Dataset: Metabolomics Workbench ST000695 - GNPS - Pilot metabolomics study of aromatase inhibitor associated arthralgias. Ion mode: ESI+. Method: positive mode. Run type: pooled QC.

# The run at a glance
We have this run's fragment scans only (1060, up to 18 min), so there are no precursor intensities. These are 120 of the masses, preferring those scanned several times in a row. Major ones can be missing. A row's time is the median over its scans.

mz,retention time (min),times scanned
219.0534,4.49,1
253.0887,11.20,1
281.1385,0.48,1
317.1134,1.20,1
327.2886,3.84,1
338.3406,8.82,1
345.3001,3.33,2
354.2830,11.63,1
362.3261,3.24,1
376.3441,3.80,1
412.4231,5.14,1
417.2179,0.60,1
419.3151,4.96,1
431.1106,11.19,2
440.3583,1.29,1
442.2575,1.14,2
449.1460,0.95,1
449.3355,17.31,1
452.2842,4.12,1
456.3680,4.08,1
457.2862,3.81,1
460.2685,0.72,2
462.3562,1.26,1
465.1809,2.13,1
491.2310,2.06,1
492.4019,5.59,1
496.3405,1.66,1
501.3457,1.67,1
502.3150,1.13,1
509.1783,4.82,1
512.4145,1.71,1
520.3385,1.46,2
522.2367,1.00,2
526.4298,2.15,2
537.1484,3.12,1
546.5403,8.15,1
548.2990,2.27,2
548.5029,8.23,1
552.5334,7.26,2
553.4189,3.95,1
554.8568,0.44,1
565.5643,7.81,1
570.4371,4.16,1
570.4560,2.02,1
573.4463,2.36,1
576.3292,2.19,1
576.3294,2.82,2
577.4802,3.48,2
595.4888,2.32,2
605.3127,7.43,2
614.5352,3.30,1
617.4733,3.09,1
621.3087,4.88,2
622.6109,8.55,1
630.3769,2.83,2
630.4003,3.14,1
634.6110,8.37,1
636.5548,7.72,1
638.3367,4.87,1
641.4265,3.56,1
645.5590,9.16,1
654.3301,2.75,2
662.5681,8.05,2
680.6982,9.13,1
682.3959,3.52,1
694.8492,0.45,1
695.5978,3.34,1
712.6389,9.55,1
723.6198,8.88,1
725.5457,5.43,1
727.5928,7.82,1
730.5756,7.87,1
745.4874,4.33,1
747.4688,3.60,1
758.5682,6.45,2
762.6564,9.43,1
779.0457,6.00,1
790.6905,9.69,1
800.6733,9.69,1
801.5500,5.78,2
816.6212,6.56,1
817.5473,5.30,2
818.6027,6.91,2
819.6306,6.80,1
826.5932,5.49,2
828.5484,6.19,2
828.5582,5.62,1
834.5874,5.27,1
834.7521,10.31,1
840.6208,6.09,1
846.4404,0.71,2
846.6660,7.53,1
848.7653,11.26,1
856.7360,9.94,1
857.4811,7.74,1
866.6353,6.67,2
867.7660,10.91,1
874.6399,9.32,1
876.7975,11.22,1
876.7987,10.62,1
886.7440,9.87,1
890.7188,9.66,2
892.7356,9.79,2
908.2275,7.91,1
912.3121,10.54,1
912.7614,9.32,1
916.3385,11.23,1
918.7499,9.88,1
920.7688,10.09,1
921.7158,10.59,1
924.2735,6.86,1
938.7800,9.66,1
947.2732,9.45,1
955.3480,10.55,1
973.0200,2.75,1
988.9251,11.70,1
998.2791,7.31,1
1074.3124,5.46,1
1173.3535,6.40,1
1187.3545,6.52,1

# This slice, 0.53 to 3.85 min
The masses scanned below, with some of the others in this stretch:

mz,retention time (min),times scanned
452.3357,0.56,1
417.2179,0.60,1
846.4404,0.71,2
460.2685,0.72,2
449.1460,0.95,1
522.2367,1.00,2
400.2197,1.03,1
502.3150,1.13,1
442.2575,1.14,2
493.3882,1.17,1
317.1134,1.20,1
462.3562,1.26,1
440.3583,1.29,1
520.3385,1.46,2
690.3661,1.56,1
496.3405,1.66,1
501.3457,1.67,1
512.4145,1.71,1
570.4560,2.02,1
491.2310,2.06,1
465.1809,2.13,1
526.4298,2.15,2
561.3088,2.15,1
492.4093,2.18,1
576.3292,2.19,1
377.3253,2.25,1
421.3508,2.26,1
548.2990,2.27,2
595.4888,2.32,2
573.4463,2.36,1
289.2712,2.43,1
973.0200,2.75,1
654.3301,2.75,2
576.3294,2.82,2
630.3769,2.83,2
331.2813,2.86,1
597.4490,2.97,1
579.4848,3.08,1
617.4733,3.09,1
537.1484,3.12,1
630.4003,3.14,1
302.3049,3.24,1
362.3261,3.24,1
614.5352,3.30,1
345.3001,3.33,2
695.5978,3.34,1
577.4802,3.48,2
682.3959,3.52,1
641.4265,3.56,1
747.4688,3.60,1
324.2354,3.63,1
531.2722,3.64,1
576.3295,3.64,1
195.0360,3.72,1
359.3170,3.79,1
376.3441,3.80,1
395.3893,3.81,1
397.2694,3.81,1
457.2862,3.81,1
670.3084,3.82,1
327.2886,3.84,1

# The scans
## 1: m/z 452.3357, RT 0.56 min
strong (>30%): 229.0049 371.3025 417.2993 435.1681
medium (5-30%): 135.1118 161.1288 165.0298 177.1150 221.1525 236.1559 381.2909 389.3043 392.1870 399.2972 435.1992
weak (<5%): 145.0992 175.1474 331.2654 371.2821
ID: Tentative composition C26H46NO5+. (p = 0.56).
Peak formulas, by exact mass: 417.2993: C26H41O4+ (H2O + NH3 lost); 389.3043: C25H41O3+ (CH5NO2 lost); 331.2654: C22H35O2+; 236.1559: C18H20+•; 221.1525: C14H21O2+

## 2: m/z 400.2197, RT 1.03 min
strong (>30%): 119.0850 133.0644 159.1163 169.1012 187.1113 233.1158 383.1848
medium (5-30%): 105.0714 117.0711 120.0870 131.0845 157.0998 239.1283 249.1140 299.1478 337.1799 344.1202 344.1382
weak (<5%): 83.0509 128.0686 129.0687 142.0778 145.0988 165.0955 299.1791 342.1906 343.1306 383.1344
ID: By mass alone: 169.1012 C13H13+, 117.0711 C9H9+.

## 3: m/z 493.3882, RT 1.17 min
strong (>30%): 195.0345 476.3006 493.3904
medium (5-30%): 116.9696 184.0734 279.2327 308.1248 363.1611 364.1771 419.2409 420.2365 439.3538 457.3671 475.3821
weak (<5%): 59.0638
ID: Mass differences fit H2O to 475.3821, 2 H2O to 457.3671.

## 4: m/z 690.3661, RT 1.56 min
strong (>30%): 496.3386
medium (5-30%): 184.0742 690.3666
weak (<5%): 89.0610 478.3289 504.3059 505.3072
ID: Candidate ion formulas, none certain: C33H56NO14+ 0.18.

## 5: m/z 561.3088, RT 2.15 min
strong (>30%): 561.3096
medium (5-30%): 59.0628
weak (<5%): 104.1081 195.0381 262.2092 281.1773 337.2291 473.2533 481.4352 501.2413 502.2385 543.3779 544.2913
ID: Mass differences fit C3H9N to 502.2385. By mass alone: 104.1081 C5H14NO+.

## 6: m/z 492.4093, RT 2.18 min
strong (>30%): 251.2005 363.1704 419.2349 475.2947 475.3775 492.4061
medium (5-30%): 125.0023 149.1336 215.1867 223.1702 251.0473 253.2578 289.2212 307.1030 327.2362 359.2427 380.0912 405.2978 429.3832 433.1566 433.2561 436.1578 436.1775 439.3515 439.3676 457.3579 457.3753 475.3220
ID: Mass differences fit H2O + NH3 to 457.3753. By mass alone: 149.1336 C11H17+.

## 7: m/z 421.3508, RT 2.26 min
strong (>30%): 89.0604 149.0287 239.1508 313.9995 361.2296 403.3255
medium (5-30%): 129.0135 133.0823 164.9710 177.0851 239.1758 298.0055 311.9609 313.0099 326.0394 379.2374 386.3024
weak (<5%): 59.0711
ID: Tentative composition C23H49O6+. A better scan would help confirm this.

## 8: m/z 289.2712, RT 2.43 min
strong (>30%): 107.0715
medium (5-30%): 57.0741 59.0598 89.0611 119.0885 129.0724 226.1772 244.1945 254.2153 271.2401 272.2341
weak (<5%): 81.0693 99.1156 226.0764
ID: By mass alone: 59.0598 C2H7N2+. Candidate ion formulas, none certain: C17H37O3+ 0.13.

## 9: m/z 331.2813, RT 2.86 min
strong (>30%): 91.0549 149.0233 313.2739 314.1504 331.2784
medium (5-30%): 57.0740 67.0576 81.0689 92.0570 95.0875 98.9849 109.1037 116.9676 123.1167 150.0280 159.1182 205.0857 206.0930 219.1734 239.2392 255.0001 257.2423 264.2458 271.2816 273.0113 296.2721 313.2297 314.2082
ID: By mass alone: 123.1167 C9H15+, 91.0549 C7H7+. Possible markers: 91.0549 (benzyl or tropylium).

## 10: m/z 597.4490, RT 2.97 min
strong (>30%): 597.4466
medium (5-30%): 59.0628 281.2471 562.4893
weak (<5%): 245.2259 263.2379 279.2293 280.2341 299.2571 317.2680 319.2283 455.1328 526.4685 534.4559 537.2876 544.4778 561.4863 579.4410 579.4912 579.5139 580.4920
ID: Tentative composition C36H62NaO5+. This ion alone may not settle the call.

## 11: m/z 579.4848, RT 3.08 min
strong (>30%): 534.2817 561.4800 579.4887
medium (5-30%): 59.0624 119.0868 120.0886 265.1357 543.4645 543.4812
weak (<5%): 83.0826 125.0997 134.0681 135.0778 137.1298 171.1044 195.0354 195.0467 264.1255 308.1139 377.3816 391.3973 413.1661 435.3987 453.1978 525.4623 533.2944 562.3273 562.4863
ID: Tentative composition C38H63N2O2+. (p = 0.56).
Peak formulas, by exact mass: 579.4887: C38H63N2O2+ precursor; 561.4800: C38H61N2O+ (H2O lost); 543.4645: C38H59N2+ (2 H2O lost); 435.3987: C32H51+; 265.1357: C17H17N2O+; 119.0868: C9H11+

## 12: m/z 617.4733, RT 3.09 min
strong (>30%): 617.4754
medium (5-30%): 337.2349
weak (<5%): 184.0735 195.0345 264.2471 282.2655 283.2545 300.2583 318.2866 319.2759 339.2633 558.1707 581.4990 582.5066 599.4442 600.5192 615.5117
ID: Tentative composition C36H66NaO6+. (p = 0.56)

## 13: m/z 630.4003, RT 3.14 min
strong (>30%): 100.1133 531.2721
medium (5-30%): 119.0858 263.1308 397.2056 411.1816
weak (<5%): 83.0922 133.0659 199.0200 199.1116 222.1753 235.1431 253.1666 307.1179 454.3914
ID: By mass alone: 119.0858 C9H11+, 100.1133 C6H14N+.

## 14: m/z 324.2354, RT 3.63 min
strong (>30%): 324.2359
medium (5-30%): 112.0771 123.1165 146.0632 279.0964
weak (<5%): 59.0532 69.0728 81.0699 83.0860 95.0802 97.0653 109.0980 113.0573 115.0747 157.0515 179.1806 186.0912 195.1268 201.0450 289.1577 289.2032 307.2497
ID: By mass alone: 123.1165 C9H15+, 81.0699 C6H9+.

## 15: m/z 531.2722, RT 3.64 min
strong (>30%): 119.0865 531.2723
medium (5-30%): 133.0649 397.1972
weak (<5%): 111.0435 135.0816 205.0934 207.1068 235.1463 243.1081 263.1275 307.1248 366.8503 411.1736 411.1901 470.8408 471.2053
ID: Tentative composition C33H39O6+. This ion alone may not settle the call. (p = 0.78).
Peak formulas, by exact mass: 531.2723: C33H39O6+ precursor; 397.1972: C31H25+; 263.1275: C15H19O4+; 133.0649: C9H9O+; 119.0865: C9H11+; 111.0435: C6H7O2+

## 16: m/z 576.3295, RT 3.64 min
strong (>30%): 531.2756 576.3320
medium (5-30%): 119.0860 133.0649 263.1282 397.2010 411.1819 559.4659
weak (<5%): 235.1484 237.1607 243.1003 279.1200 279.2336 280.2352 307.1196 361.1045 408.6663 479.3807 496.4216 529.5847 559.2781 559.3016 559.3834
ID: Mass differences fit C2H7N to 531.2756. By mass alone: 119.0860 C9H11+. Candidate ion formulas, none certain: C35H46NO6+ 0.37.

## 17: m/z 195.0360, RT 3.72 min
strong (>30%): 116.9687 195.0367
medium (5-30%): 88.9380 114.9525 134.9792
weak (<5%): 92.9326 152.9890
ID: Likely inorganic or metal-containing ion. (p = 0.80)

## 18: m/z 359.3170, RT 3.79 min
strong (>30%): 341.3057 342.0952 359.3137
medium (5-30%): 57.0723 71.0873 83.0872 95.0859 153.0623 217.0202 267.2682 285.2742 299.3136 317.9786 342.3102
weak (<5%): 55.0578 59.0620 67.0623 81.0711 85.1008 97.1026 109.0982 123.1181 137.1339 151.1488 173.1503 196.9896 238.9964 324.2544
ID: Tentative composition C21H43O4+. A better scan would help confirm this. (p = 0.76).
Peak formulas, by exact mass: 359.3137: C21H43O4+ precursor; 341.3057: C21H41O3+ (H2O lost); 267.2682: C18H35O+ (C3H8O3 lost); 95.0859: C7H11+

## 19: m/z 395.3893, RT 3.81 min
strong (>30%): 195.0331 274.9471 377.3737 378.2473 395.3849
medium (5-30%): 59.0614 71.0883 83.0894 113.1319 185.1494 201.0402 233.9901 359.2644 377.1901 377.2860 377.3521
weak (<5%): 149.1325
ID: By mass alone: 149.1325 C11H17+, 113.1319 C8H17+, 59.0614 C2H7N2+.

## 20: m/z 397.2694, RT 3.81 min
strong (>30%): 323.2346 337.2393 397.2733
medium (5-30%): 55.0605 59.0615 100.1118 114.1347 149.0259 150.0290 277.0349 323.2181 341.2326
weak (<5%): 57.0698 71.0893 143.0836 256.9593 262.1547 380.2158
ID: By mass alone: 100.1118 C6H14N+, 59.0615 C2H7N2+, 57.0698 C4H9+. Candidate ion formulas, none certain: C21H37N2O5+ 0.12.

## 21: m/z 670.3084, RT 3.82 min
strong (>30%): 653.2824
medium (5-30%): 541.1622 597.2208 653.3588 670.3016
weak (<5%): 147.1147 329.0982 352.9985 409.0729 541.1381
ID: Mass differences fit NH3 to 653.2824. Candidate ion formulas, none certain: C25H52NO19+ 0.22; C38H44N3O8+ 0.16; C36H45N3NaO8+ 0.10.

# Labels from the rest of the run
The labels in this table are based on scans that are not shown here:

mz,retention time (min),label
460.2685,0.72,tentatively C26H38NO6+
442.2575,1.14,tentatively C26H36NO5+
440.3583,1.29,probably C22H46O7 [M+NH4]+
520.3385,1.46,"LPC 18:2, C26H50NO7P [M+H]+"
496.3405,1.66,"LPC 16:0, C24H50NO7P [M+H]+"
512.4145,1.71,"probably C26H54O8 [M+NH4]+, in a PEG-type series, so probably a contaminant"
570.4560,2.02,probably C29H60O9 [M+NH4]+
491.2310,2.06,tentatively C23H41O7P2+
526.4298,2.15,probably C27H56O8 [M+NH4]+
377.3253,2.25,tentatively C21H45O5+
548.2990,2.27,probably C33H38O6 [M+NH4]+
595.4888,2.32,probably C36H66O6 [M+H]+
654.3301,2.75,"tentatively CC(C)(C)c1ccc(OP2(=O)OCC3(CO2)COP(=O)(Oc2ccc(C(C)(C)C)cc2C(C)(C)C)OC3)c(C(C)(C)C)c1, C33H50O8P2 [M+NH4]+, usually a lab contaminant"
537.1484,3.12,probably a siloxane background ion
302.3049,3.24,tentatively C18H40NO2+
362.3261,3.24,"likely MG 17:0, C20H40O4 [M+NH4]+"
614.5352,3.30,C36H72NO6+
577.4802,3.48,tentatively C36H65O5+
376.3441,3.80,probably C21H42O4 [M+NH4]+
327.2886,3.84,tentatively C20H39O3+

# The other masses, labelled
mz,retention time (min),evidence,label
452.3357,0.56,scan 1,tentatively C26H46NO5+
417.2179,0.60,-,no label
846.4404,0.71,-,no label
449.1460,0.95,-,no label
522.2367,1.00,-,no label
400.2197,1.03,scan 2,no label
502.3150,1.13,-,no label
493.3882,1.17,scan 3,no label
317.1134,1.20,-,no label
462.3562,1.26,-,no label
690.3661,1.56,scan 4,no label
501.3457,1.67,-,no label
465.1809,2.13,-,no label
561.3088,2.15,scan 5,no label
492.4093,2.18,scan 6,no label
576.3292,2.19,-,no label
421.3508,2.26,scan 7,tentatively C23H49O6+
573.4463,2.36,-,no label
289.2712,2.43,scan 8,no label
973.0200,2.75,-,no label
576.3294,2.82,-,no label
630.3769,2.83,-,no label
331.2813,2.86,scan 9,no label
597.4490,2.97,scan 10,tentatively C36H62NaO5+
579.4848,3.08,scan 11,tentatively C38H63N2O2+
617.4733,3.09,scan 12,tentatively C36H66NaO6+
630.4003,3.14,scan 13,no label
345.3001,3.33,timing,probably [M+H]+ of the molecule that gives 362.3261 (likely MG 17:0)
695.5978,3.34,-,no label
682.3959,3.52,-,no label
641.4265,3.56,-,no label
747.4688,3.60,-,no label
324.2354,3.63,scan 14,no label
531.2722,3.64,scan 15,tentatively C33H39O6+
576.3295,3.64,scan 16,no label
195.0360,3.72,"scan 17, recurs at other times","probably an inorganic or metal-containing ion (perhaps background, or a peak's tail)"
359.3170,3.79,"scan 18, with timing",probably [M+H]+ of the molecule that gives 376.3441 (C21H42O4)
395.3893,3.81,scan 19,no label
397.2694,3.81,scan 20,no label
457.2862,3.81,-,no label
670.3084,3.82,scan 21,no label

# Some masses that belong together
- At 3.24 min, 2 masses probably come from one molecule, likely MG 17:0 (C20H40O4): 362.3261 [M+NH4]+ and 345.3001 [M+H]+.
- At 3.80 min, 2 masses probably come from one molecule, C21H42O4: 376.3441 [M+NH4]+ and 359.3170 [M+H]+.